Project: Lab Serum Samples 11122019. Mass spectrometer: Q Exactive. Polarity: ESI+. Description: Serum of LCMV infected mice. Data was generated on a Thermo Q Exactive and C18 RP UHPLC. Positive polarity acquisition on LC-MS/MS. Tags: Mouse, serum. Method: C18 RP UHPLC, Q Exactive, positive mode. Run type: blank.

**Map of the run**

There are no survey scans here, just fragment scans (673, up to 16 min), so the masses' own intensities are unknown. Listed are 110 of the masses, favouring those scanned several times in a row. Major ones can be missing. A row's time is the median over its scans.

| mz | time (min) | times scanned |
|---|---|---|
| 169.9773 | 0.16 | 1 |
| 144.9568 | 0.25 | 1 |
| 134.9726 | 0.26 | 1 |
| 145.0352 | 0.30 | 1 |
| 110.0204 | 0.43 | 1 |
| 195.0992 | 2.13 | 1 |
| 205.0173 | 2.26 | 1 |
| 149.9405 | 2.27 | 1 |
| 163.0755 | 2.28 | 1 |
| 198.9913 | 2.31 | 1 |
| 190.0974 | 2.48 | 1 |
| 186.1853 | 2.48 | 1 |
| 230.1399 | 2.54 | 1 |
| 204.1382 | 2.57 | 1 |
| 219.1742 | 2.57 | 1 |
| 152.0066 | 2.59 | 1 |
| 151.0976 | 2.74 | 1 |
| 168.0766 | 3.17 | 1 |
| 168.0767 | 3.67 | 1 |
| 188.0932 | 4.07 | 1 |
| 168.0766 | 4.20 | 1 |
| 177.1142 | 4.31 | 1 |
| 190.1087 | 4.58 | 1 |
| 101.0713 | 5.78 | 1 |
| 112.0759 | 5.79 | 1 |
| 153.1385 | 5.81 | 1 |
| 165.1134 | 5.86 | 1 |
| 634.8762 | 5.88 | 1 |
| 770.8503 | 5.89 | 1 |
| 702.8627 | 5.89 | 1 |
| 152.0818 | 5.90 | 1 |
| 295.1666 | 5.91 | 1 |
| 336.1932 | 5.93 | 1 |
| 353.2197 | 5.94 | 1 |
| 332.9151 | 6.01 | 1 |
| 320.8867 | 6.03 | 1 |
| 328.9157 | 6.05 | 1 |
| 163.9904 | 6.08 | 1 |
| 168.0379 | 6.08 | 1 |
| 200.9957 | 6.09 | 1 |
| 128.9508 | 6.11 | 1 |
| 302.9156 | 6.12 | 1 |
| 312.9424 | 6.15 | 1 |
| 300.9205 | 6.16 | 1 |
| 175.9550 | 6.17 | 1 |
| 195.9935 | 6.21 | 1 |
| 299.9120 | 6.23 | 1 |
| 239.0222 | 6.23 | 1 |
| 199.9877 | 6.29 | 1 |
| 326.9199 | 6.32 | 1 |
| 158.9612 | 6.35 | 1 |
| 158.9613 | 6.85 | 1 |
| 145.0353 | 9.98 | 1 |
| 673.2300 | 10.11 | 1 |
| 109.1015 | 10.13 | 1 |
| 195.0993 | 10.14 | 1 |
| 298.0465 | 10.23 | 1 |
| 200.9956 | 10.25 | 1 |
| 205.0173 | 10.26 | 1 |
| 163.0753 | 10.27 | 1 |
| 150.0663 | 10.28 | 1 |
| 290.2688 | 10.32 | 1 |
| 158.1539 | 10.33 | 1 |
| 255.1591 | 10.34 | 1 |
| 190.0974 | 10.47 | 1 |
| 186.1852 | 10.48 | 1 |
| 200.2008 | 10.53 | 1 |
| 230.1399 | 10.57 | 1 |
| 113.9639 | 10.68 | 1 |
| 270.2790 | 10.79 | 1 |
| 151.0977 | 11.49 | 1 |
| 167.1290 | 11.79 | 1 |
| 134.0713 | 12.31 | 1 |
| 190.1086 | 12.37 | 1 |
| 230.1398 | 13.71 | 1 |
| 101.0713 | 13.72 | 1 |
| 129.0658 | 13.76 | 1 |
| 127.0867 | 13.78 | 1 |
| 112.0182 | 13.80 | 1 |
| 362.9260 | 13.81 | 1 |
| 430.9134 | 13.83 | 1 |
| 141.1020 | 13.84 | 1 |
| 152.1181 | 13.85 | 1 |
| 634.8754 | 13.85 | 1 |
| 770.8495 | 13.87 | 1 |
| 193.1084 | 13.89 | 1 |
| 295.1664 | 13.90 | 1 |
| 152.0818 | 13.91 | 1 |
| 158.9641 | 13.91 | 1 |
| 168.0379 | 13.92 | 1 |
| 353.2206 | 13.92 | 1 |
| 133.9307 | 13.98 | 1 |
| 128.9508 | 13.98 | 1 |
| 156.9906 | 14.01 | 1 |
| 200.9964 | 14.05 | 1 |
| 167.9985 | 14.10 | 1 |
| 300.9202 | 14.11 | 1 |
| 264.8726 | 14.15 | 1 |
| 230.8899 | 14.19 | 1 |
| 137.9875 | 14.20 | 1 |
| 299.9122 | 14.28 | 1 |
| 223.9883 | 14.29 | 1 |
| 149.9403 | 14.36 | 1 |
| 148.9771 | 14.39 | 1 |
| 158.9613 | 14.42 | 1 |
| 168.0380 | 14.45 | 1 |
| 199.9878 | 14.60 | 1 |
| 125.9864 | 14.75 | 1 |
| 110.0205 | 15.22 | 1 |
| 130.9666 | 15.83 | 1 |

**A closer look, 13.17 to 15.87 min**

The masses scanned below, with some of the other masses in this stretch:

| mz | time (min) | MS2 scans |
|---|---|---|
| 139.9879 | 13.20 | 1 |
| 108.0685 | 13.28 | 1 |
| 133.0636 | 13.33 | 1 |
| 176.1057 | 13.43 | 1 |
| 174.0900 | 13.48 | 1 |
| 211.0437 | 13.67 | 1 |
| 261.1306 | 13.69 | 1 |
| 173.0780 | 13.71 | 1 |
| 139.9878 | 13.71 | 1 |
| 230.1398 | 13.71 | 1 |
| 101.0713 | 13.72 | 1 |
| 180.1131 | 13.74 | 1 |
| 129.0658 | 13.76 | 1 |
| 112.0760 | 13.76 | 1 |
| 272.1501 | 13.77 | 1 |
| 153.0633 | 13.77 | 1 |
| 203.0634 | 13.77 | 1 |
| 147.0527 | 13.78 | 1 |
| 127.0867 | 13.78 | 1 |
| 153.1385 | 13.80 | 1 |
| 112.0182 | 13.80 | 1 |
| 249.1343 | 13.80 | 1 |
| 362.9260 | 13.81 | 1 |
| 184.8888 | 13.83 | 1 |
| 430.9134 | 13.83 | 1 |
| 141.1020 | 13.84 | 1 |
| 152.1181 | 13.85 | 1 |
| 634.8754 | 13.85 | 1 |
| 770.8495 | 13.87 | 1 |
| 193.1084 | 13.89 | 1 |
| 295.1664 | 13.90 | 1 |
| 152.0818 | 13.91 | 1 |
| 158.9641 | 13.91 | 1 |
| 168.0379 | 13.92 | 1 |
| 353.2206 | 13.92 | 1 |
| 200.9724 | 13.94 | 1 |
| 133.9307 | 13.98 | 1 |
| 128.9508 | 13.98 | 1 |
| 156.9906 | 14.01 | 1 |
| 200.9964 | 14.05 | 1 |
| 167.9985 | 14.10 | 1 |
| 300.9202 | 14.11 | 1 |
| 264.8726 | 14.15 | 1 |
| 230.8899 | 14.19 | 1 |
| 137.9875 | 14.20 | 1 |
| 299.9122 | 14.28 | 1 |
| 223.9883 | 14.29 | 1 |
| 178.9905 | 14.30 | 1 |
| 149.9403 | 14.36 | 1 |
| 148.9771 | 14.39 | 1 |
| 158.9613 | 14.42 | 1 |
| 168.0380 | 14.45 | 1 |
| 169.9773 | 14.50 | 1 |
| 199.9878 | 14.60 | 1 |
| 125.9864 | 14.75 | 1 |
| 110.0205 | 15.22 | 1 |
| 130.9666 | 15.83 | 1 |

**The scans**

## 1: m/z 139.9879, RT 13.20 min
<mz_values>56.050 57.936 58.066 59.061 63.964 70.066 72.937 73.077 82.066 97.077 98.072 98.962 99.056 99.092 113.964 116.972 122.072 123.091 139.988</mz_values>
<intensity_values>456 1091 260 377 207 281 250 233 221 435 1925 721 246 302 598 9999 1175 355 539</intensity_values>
Probably not a sample metabolite as such: nickel adduct ion, NiC4H6N2+.

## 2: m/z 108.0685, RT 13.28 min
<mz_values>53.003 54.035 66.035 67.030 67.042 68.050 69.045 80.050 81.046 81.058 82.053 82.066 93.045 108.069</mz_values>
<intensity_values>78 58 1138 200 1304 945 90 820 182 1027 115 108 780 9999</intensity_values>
Losses from the precursor: HCN to 81.058. Fragments with one fitting formula: 93.045 C5H5N2+, 81.046 C4H5N2+, 80.050 C5H6N+, 69.045 C3H5N2+, 68.050 C4H6N+, 67.030 C3H3N2+, 66.035 C4H4N+. Formula: undetermined. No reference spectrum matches.

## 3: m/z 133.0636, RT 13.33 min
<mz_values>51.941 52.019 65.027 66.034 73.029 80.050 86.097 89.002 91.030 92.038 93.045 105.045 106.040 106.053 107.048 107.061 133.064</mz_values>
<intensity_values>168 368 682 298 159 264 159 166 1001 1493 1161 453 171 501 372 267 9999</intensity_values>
Losses from the precursor: HCN to 106.053. Fragments with one fitting formula: 106.040 C5H4N3+, 105.045 C6H5N2+, 93.045 C5H5N2+, 91.030 C5H3N2+, 66.034 C4H4N+. Formula: undetermined. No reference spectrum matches.

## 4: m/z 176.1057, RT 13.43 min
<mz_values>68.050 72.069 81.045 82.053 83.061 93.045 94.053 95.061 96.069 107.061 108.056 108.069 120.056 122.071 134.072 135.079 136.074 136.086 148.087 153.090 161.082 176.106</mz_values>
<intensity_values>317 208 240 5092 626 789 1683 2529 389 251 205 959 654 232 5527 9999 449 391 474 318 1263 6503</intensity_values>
Fragments with one fitting formula: 134.072 C7H8N3+, 120.056 C6H6N3+. Formula: undetermined. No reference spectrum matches.

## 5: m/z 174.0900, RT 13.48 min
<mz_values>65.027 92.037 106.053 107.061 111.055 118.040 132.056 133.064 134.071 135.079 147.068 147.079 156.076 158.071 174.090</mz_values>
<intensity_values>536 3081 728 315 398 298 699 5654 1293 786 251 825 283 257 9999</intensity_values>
Losses from the precursor: HCN to 147.079. Fragments with one fitting formula: 134.071 C7H8N3+, 132.056 C7H6N3+, 118.040 C6H4N3+, 107.061 C6H7N2+. Formula: undetermined. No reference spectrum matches.

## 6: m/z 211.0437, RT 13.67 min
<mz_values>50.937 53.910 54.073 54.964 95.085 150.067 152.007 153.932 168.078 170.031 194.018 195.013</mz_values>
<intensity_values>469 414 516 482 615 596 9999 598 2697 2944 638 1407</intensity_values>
Candidate ion formulas, none certain: C5H8N4NaO4+ 0.08. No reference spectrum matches.

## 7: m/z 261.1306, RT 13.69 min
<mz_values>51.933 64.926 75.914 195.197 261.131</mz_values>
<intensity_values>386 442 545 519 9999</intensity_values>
Best ion formula, uncertain: C10H22NaO6+. This ion alone may not settle the call.

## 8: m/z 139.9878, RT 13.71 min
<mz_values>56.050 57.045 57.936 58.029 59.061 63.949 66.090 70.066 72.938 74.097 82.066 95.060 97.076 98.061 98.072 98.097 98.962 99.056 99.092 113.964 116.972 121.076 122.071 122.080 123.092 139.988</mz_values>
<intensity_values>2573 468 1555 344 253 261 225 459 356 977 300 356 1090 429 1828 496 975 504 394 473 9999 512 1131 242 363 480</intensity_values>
Probably not a sample metabolite as such: nickel adduct ion, NiC4H6N2+.

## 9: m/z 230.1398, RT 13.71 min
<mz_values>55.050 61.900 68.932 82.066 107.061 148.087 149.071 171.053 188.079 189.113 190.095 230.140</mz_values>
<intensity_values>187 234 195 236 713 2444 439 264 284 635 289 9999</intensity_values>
Best ion formula, uncertain: C12H16N5+.
Assigned peaks:
  82.066 = C5H8N+
  107.061 = C6H7N2+
  148.087 = C8H10N3+ loss of C4H6N2
  189.113 = C10H13N4+ loss of C2H3N
  230.140 = C12H16N5+ (precursor)
Chance of each structure for C12H15N5 [M+H]+:
  Cc1cc(Nc2cc(C)nc(C)n2)nc(C)n1: 0.32
  something else: 0.68

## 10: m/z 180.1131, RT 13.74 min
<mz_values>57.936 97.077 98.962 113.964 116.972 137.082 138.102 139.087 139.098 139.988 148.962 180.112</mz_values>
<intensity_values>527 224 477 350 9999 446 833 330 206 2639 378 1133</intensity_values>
The ion is C9H14N3O+. This ion alone may not settle the call. Some main peaks are unassigned, so the spectrum may be mixed.

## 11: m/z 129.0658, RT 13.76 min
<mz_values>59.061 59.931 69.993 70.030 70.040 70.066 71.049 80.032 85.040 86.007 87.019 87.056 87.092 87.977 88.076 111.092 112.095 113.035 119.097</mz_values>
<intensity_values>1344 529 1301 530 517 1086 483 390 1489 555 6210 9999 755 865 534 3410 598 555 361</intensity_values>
C5H9N2O2+; most likely C5H8N2O2 as [M+H]+. No structure assigned.
Assigned peaks:
  59.061 = C2H7N2+ loss of C3H2O2
  69.993 = C2NO2+ loss of C3H9N
  70.030 = C3H4NO+ loss of C2H5NO
  70.066 = C4H8N+ loss of CHNO2
  71.049 = C4H7O+ loss of CH2N2O
  85.040 = C3H5N2O+ loss of C2H4O
  87.019 = C2H3N2O2+ loss of C3H6
  87.056 = C3H7N2O+ loss of C2H2O
  113.035 = C4H5N2O2+ loss of CH4

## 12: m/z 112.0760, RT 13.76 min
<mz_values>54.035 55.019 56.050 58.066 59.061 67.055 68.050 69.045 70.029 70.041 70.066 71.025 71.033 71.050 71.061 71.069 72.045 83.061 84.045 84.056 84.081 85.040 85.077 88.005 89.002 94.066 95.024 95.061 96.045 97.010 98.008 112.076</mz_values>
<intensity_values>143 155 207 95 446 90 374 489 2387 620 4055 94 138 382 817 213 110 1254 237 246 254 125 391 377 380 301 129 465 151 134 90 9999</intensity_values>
C6H10NO+; most likely C6H9NO as [M+H]+. No structure assigned.
Assigned peaks:
  56.050 = C3H6N+ loss of C3H4O
  68.050 = C4H6N+ loss of C2H4O
  70.029 = C3H4NO+ loss of C3H6
  70.066 = C4H8N+ loss of C2H2O
  71.050 = C4H7O+ loss of C2H3N
  84.045 = C4H6NO+ loss of C2H4
  84.081 = C5H10N+ loss of CO
  94.066 = C6H8N+ loss of H2O
  112.076 = C6H10NO+ (precursor)

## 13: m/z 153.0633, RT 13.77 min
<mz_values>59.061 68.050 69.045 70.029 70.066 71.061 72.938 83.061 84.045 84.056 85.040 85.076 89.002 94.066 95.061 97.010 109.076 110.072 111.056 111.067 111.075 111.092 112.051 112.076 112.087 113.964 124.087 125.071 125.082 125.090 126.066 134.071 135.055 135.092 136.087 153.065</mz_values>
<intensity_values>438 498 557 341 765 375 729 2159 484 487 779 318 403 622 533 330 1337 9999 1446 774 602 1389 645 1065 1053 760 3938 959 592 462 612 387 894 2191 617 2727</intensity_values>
Fragments with one fitting formula: 112.051 C4H6N3O+, 111.056 C5H7N2O+, 85.040 C3H5N2O+, 83.061 C4H7N2+, 70.066 C4H8N+, 69.045 C3H5N2+. Formula: undetermined. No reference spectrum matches.

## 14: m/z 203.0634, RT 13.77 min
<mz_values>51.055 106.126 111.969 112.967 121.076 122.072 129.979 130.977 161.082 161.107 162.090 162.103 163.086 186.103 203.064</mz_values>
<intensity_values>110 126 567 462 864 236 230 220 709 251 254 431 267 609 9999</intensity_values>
Formula: undetermined. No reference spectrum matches.

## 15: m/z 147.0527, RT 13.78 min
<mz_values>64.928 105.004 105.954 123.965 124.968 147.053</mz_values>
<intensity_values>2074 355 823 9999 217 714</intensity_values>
Reads as inorganic or metal-containing ion.

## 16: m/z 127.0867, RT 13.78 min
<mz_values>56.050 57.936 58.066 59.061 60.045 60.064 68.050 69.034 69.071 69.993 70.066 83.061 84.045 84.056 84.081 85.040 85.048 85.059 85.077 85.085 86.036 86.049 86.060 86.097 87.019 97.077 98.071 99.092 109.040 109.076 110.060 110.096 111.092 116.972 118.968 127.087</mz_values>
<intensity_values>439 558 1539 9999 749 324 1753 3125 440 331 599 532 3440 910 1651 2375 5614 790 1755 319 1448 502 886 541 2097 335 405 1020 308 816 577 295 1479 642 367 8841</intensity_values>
C6H11N2O+; most likely C6H10N2O as [M+H]+. No structure assigned.
Assigned peaks:
  56.050 = C3H6N+ loss of C3H5NO
  58.066 = C3H8N+ loss of C3H3NO
  59.061 = C2H7N2+ loss of C4H4O
  60.045 = C2H6NO+ loss of C4H5N
  68.050 = C4H6N+ loss of C2H5NO
  69.034 = C4H5O+ loss of C2H6N2
  69.071 = C5H9+ loss of CH2N2O
  70.066 = C4H8N+ loss of C2H3NO
  83.061 = C4H7N2+ loss of C2H4O
  84.045 = C4H6NO+ loss of C2H5N
  84.081 = C5H10N+ loss of HNCO
  85.040 = C3H5N2O+ loss of C3H6
  85.077 = C4H9N2+ loss of C2H2O
  86.060 = C4H8NO+ loss of C2H3N
  99.092 = C5H11N2+ loss of CO
  109.076 = C6H9N2+ loss of H2O
  110.060 = C6H8NO+ loss of NH3
  127.087 = C6H11N2O+ (precursor)
Chance of each structure for C6H10N2O [M+H]+:
  2,4-dimethyl-4,5-dihydro-1H-pyrimidin-6-one, CC1=NC(C)CC(=O)N1: 0.25
  2-methyl-1,4,5,6-tetrahydro-1,3-diazepin-7-one, CC1=NCCCC(=O)N1: 0.06
  something else: 0.69

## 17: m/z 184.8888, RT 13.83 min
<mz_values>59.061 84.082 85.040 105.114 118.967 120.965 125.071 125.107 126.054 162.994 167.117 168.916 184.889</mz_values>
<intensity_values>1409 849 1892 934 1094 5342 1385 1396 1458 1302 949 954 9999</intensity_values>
Formula: undetermined. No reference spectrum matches.

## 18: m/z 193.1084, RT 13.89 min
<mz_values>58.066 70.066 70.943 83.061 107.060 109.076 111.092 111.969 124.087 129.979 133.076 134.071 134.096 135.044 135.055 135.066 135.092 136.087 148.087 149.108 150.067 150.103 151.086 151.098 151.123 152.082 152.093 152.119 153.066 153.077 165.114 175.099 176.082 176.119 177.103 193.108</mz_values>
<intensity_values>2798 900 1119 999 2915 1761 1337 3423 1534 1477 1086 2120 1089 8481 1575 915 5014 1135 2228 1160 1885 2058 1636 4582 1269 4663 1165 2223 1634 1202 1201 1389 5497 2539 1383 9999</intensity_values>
The ion is C9H13N4O+. This ion alone may not settle the call.
Assigned peaks:
  58.066 = C3H8N+
  70.066 = C4H8N+
  83.061 = C4H7N2+
  107.060 = C6H7N2+ loss of C3H6N2O
  109.076 = C6H9N2+ loss of C3H4N2O
  111.092 = C6H11N2+ loss of C3H2N2O
  124.087 = C6H10N3+ loss of C3H3NO
  133.076 = C8H9N2+ loss of CH4N2O
  134.071 = C7H8N3+ loss of C2H5NO
  135.044 = C6H5N3O+•
  135.066 = C6H7N4+ loss of C3H6O
  135.092 = C8H11N2+ loss of CH2N2O
  136.087 = C7H10N3+ loss of C2H3NO
  148.087 = C8H10N3+ loss of CH3NO
  150.067 = C7H8N3O+ loss of C2H5N
  150.103 = C8H12N3+ loss of HNCO
  151.086 = C8H11N2O+ loss of CH2N2
  151.098 = C7H11N4+ loss of C2H2O
  152.082 = C7H10N3O+ loss of C2H3N
  153.077 = C6H9N4O+ loss of C3H4
  165.114 = C8H13N4+ loss of CO
  175.099 = C9H11N4+ loss of H2O
  176.082 = C9H10N3O+ loss of NH3
  193.108 = C9H13N4O+ (precursor)

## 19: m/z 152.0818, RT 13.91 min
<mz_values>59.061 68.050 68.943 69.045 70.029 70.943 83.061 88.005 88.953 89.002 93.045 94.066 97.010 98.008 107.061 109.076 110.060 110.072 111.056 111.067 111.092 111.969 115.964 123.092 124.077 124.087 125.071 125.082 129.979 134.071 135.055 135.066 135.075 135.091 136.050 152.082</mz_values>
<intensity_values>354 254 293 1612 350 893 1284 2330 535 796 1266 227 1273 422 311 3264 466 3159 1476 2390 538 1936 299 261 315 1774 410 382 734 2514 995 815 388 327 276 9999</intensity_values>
The ion is C7H10N3O+.
Assigned peaks:
  59.061 = C2H7N2+ loss of C5H3NO
  68.050 = C4H6N+ loss of C3H4N2O
  69.045 = C3H5N2+ loss of C4H5NO
  70.029 = C3H4NO+ loss of C4H6N2
  83.061 = C4H7N2+ loss of C3H3NO
  93.045 = C5H5N2+ loss of C2H5NO
  94.066 = C6H8N+ loss of CH2N2O
  107.061 = C6H7N2+ loss of CH3NO
  109.076 = C6H9N2+ loss of HNCO
  110.060 = C6H8NO+ loss of CH2N2
  110.072 = C5H8N3+ loss of C2H2O
  111.056 = C5H7N2O+ loss of C2H3N
  124.087 = C6H10N3+ loss of CO
  125.071 = C6H9N2O+ loss of HCN
  134.071 = C7H8N3+ loss of H2O
  135.055 = C7H7N2O+ loss of NH3
  152.082 = C7H10N3O+ (precursor)

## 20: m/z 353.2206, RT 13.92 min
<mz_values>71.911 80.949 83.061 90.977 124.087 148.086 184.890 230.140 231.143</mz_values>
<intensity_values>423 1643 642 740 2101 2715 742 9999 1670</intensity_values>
Fragments with one fitting formula: 124.087 C6H10N3+, 83.061 C4H7N2+. Formula: undetermined. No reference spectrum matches.

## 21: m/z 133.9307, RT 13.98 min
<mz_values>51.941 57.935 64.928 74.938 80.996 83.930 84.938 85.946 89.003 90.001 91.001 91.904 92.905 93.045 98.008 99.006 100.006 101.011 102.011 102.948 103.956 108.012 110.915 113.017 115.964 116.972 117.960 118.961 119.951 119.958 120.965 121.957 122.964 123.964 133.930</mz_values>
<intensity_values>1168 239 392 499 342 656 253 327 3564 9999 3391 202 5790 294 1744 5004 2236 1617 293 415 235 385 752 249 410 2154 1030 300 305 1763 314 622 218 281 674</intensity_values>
Reads as inorganic or metal-containing ion.

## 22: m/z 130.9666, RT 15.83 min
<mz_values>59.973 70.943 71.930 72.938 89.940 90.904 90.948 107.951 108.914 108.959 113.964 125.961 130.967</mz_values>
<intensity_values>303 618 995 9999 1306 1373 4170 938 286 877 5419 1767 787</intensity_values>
Reads as inorganic or metal-containing ion.

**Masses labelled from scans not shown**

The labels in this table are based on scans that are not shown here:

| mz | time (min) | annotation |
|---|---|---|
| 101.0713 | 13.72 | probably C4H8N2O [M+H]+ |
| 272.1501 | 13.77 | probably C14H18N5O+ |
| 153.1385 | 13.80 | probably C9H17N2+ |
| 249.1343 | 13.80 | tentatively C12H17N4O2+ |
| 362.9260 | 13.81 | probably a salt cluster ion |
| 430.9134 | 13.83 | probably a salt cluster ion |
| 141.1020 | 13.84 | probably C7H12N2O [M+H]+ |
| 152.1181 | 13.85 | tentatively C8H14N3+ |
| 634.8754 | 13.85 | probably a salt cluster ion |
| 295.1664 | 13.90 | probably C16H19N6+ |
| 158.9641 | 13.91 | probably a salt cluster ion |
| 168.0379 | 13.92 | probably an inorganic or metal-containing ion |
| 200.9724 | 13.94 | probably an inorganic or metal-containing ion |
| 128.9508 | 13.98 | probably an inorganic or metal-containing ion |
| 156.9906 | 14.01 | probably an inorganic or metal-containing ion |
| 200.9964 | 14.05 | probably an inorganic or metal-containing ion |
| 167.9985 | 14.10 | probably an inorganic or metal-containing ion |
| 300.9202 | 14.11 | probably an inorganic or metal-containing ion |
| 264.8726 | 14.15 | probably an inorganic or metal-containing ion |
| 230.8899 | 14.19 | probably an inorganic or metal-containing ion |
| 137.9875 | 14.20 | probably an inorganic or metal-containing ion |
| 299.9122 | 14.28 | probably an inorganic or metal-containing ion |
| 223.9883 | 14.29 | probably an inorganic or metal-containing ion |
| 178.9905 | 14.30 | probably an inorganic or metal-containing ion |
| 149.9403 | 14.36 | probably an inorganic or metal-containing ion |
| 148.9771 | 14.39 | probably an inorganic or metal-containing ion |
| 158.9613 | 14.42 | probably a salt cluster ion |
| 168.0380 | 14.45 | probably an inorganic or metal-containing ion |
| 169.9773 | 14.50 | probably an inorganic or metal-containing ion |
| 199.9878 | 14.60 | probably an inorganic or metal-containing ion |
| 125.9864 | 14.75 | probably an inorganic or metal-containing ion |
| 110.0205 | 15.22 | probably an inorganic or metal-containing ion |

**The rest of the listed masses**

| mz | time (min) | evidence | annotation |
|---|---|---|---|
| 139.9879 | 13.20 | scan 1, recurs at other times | probably a nickel adduct ion (perhaps background, or a peak's tail) |
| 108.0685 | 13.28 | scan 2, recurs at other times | unassigned (perhaps background, or a peak's tail) |
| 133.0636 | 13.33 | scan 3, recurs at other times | unassigned (perhaps background, or a peak's tail) |
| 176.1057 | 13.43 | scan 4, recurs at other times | unassigned (perhaps background, or a peak's tail) |
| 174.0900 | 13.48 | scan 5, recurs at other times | unassigned (perhaps background, or a peak's tail) |
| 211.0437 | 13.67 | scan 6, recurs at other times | unassigned (perhaps background, or a peak's tail) |
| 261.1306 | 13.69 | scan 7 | tentatively C10H22NaO6+ |
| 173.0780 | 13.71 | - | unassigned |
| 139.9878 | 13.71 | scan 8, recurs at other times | probably a nickel adduct ion (perhaps background, or a peak's tail) |
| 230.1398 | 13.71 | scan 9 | tentatively C12H16N5+ |
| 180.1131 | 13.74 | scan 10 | probably C9H14N3O+ (the spectrum may be mixed) |
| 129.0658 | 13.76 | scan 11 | probably C5H8N2O2 [M+H]+ |
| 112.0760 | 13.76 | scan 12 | probably C6H9NO [M+H]+ |
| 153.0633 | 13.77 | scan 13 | unassigned |
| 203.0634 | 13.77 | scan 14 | unassigned |
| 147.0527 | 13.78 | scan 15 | probably an inorganic or metal-containing ion |
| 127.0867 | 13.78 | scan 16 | probably C6H10N2O [M+H]+ |
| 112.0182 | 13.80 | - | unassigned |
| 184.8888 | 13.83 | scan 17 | unassigned |
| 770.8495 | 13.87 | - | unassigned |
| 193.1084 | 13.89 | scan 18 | probably C9H13N4O+ |
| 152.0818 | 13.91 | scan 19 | C7H10N3O+ |
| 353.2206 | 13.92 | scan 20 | unassigned |
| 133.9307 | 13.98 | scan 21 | probably an inorganic or metal-containing ion |
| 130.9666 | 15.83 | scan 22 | probably an inorganic or metal-containing ion |